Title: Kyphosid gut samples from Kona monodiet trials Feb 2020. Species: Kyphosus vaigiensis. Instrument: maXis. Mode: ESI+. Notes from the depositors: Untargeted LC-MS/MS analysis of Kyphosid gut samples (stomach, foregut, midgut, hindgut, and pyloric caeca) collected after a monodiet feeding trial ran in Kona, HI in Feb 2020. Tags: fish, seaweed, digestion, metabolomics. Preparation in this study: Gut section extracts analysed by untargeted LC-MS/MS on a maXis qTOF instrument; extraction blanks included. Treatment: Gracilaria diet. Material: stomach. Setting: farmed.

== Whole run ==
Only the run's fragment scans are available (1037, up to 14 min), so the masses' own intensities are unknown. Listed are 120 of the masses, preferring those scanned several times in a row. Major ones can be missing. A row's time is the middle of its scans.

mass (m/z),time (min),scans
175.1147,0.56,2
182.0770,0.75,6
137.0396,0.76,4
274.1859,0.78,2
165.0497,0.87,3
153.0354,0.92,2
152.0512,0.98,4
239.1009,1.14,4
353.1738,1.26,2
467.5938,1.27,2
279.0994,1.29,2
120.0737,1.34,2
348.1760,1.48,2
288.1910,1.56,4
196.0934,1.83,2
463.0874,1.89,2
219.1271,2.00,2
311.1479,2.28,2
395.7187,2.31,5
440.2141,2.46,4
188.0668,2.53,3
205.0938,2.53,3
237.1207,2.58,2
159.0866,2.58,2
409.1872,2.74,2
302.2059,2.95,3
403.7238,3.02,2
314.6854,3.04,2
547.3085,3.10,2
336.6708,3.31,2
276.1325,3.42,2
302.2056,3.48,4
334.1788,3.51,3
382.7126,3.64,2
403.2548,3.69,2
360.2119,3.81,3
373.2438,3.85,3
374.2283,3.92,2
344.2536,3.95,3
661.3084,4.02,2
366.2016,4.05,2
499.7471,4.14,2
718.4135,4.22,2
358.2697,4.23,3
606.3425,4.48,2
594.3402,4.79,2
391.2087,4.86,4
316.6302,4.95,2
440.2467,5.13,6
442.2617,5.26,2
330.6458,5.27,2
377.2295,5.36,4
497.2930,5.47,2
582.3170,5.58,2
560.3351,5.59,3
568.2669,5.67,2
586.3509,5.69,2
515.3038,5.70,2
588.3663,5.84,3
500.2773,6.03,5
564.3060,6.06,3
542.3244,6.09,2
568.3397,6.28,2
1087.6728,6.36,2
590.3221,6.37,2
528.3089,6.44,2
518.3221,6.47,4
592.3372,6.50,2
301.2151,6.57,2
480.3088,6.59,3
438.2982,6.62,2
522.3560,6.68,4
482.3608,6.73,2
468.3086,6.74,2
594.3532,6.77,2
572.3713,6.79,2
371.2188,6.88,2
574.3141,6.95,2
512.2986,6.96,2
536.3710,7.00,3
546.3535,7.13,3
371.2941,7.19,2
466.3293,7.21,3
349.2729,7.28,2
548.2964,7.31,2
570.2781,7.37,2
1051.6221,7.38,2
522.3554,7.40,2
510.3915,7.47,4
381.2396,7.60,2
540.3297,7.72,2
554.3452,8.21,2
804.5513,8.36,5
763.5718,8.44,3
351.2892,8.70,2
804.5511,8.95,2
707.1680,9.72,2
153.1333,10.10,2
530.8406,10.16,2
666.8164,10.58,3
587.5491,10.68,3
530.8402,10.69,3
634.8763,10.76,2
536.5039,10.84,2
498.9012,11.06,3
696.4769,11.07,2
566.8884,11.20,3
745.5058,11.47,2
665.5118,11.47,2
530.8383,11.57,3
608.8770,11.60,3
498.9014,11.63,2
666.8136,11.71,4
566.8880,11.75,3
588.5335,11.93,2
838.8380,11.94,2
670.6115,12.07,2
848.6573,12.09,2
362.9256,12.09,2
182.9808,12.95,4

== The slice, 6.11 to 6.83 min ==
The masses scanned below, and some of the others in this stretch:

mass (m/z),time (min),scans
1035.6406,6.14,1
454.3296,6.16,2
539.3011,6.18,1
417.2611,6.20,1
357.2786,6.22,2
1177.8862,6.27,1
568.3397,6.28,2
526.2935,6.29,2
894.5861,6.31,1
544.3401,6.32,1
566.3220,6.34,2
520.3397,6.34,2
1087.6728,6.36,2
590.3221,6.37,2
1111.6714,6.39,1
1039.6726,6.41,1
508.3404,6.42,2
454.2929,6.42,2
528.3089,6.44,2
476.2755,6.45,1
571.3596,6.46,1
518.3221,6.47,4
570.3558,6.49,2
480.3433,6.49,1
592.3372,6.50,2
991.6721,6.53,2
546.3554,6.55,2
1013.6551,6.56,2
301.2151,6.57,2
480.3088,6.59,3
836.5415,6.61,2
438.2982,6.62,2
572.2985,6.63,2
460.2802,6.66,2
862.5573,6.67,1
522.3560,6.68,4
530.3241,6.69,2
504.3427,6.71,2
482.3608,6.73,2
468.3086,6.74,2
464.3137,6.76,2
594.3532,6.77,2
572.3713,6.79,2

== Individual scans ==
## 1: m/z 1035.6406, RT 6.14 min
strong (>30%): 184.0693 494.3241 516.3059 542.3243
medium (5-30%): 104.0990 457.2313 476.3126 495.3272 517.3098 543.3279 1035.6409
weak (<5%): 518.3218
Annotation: Composition C52H97N2O14P2+; not identified further. Another ion of the same compound would help confirm this.

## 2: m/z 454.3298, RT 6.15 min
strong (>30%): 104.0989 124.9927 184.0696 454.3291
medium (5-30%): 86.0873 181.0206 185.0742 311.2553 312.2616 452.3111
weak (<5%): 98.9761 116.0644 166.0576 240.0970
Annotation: Tentative composition C22H49NO6P+. Much of the strong signal is not assigned to this ion.

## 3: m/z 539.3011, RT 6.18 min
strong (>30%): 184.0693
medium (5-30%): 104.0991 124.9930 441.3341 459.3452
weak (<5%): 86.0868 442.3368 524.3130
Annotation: Composition C27H48NaO7S+; not identified further. This scan alone may not settle the call.

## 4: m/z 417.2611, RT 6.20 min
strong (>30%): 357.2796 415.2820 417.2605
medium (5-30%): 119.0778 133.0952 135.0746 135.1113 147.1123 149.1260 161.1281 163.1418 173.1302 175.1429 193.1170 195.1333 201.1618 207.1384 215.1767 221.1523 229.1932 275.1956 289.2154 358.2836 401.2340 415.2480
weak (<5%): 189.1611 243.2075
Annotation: Tentative composition C23H38NaO5+. This scan alone may not settle the call. Much of the strong signal is not assigned to this ion.

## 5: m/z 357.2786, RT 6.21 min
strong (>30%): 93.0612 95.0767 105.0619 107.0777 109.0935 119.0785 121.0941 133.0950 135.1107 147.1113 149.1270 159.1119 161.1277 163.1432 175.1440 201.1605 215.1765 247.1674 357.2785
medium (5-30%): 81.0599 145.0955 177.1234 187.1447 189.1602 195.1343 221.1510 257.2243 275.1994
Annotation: Likely formula C24H36O2 ([M+H]+, ion C24H37O2+). Much of the strong signal is not assigned to this ion.

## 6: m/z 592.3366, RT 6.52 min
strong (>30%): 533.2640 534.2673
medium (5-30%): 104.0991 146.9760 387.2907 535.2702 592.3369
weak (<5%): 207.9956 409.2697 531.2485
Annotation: Composition C30H52NNaO7P+; not identified further.

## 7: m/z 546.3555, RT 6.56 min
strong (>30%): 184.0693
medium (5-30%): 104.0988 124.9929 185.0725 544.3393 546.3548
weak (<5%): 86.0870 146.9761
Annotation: Tentative composition C28H53NO7P+.

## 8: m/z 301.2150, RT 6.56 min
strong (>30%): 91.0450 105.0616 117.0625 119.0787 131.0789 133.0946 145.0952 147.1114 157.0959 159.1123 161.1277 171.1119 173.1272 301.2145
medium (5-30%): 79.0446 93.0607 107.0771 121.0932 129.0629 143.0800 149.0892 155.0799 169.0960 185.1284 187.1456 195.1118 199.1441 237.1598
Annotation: Not annotated.

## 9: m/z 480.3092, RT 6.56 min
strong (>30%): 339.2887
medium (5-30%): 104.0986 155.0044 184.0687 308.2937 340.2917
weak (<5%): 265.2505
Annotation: Tentative composition C23H47NO7P+. This scan alone may not settle the call.

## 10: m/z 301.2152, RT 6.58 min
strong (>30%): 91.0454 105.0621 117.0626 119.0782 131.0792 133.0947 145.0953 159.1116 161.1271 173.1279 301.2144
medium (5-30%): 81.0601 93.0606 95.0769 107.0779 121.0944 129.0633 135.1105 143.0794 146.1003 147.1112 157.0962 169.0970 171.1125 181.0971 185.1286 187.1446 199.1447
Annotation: Not annotated.

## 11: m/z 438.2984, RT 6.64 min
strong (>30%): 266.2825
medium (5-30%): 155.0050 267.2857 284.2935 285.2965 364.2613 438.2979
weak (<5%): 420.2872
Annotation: Likely the lipid LPE O-16:1 (C21H44NO6P, [M+H]+). This scan alone may not settle the call.
Peak assignments: 266.2825: C18H36N+; 284.2935: C18H38NO+; 438.2979: C21H45NO6P+ precursor

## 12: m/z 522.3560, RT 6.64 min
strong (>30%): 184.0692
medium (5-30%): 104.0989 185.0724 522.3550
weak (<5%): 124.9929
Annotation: Composition C26H53NO7P+; not identified further. This scan alone may not settle the call.

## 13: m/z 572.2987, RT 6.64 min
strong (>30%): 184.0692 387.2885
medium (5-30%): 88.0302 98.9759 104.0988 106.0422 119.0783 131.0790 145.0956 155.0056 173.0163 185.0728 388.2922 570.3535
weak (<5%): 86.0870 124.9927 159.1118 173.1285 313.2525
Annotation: Tentative composition C28H47NO9P+.

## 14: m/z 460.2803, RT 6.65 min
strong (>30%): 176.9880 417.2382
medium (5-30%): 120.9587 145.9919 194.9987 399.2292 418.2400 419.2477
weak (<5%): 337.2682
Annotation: Appears at about the same time as scan 11, and together they fit one molecule, C21H44NO6P, as [M+H]+ there and [M+Na]+ here. So this ion is probably C21H44NNaO6P+.

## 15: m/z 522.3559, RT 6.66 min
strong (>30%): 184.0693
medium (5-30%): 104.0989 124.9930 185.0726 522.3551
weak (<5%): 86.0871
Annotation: Composition C26H53NO7P+; not identified further.

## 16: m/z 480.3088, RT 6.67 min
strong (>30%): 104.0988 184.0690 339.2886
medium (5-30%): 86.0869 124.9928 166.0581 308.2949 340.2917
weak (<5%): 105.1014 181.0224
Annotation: Composition C23H47NO7P+; not identified further. This scan alone may not settle the call.

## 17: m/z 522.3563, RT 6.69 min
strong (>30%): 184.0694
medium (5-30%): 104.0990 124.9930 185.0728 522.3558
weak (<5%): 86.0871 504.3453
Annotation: Composition C26H53NO7P+; not identified further.

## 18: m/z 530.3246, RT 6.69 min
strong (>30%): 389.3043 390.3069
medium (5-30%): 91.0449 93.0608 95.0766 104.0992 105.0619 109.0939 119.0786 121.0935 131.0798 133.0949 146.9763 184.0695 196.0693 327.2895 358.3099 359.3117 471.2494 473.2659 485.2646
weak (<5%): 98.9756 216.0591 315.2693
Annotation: Composition C27H49NO7P+; not identified further.

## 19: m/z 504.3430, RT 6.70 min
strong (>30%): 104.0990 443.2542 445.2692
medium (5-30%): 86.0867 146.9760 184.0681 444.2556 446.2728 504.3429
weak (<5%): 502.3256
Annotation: Composition C24H52NNaO6P+; not identified further.

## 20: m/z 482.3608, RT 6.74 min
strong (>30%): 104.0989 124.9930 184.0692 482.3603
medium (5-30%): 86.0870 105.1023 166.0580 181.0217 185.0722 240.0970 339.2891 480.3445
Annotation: Composition C24H53NO6P+; not identified further. Much of the strong signal is not assigned to this ion.

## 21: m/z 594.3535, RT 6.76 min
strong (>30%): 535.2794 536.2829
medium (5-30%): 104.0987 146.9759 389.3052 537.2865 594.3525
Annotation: Tentative composition C30H54NNaO7P+.

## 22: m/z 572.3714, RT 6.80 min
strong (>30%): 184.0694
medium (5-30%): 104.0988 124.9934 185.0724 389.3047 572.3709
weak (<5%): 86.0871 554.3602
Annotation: Composition C30H55NO7P+; not identified further.

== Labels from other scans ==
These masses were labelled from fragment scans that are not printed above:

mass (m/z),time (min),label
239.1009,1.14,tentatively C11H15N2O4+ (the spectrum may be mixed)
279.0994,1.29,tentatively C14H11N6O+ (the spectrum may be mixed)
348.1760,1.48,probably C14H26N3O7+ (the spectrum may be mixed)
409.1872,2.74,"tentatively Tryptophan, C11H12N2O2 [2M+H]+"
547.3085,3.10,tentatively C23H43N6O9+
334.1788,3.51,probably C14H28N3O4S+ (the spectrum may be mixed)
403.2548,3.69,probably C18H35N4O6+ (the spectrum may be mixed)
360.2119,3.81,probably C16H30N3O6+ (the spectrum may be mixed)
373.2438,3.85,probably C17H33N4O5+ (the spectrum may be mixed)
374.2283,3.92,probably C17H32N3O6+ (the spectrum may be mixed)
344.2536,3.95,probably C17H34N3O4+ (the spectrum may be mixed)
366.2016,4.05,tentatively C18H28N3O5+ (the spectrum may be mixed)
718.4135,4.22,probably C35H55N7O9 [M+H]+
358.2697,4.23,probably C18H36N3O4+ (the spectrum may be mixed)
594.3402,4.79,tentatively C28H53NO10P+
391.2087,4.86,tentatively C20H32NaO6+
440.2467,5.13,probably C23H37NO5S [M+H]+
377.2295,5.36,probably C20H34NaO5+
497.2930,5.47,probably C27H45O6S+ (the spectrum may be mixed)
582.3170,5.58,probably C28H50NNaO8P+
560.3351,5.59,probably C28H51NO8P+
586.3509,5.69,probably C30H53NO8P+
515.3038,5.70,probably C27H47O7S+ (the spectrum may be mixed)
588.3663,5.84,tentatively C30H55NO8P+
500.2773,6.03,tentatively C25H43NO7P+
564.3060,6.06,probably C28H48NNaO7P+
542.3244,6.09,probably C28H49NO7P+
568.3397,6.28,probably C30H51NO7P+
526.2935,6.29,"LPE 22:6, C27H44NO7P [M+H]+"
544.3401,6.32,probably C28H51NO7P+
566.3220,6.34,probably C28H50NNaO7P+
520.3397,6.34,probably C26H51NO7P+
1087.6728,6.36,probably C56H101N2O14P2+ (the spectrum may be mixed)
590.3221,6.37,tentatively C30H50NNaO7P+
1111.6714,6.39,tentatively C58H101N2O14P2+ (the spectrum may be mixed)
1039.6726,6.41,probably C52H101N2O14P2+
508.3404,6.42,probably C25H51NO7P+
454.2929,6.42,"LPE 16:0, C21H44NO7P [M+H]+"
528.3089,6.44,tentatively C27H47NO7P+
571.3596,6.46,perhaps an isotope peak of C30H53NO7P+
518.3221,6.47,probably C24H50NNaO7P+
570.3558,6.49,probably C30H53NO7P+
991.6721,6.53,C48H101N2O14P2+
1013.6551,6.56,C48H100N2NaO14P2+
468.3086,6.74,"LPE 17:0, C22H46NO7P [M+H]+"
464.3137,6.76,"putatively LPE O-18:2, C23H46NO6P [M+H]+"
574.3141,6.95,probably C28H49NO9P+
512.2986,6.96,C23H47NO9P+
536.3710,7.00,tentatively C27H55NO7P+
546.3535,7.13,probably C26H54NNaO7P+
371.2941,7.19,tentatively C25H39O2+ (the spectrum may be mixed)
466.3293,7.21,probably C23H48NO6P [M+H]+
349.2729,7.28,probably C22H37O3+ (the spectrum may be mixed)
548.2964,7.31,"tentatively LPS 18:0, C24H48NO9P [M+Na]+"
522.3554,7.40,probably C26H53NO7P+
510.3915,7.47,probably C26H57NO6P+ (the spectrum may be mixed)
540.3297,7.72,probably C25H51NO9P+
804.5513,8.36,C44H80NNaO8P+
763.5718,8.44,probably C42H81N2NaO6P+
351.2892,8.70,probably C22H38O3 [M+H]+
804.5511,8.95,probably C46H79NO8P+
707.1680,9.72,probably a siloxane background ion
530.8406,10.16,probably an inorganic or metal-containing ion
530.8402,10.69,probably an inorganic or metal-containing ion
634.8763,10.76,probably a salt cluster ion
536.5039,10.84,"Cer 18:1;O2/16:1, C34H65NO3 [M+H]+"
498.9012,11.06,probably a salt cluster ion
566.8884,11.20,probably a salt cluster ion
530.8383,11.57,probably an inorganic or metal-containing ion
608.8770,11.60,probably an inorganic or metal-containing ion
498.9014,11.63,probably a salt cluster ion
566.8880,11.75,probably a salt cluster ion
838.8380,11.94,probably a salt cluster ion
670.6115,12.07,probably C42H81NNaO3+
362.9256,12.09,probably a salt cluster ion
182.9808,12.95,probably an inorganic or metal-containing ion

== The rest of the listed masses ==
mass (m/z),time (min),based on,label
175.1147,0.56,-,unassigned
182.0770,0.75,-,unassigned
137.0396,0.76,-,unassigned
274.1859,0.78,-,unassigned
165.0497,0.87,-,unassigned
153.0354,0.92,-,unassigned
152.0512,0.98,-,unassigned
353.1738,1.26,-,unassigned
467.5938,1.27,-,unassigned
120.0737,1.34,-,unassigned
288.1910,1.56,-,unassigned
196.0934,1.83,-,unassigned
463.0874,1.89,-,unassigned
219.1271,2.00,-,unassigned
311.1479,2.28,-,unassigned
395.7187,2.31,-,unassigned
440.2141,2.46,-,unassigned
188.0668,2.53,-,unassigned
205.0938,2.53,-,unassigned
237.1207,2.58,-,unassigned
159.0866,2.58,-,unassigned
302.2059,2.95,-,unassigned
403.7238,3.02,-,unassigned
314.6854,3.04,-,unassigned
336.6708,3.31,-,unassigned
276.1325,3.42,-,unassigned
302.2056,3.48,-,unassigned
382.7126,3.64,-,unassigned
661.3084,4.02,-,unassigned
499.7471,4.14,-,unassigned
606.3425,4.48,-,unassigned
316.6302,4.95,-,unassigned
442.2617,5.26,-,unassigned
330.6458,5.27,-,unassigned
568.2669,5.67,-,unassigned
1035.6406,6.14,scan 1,probably C52H97N2O14P2+
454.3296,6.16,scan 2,tentatively C22H49NO6P+ (the spectrum may be mixed)
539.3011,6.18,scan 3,probably C27H48NaO7S+
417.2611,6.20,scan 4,tentatively C23H38NaO5+ (the spectrum may be mixed)
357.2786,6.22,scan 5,probably C24H36O2 [M+H]+ (the spectrum may be mixed)
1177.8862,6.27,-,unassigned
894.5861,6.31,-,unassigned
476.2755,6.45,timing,probably [M+Na]+ of the molecule that gives 454.2929 (LPE 16:0)
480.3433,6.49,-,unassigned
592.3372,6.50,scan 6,probably C30H52NNaO7P+
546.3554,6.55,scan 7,tentatively C28H53NO7P+
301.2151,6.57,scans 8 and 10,unassigned
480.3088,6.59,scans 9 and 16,tentatively C23H47NO7P+
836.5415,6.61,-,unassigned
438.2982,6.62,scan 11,"likely LPE O-16:1, C21H44NO6P [M+H]+"
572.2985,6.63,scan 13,tentatively C28H47NO9P+
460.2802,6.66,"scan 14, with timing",probably [M+Na]+ of the molecule that gives 438.2982 (likely LPE O-16:1)
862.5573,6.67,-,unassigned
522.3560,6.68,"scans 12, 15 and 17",probably C26H53NO7P+
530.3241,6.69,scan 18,probably C27H49NO7P+
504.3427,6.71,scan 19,probably C24H52NNaO6P+
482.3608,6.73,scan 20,probably C24H53NO6P+ (the spectrum may be mixed)
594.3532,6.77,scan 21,tentatively C30H54NNaO7P+
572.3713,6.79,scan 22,probably C30H55NO7P+
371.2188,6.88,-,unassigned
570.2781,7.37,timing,probably [M+2Na-H]+ of the molecule that gives 548.2964 (tentatively LPS 18:0)
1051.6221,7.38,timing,probably [2M+H]+ of the molecule that gives 548.2964 (tentatively LPS 18:0)
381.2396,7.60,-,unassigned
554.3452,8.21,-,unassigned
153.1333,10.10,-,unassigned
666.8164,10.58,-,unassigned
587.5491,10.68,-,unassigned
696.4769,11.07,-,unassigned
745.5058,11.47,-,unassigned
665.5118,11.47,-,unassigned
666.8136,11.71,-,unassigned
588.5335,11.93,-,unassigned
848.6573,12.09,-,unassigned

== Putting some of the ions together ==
- At 6.42 min, 2 masses probably come from one molecule, LPE 16:0 (C21H44NO7P): 454.2929 [M+H]+ and 476.2755 [M+Na]+.
- At 6.62 min, 2 masses probably come from one molecule, likely LPE O-16:1 (C21H44NO6P): 438.2982 [M+H]+ and 460.2802 [M+Na]+.
- At 7.31 min, 3 masses probably come from one molecule, tentatively LPS 18:0 (C24H48NO9P): 548.2964 [M+Na]+, 570.2781 [M+2Na-H]+ and 1051.6221 [2M+H]+.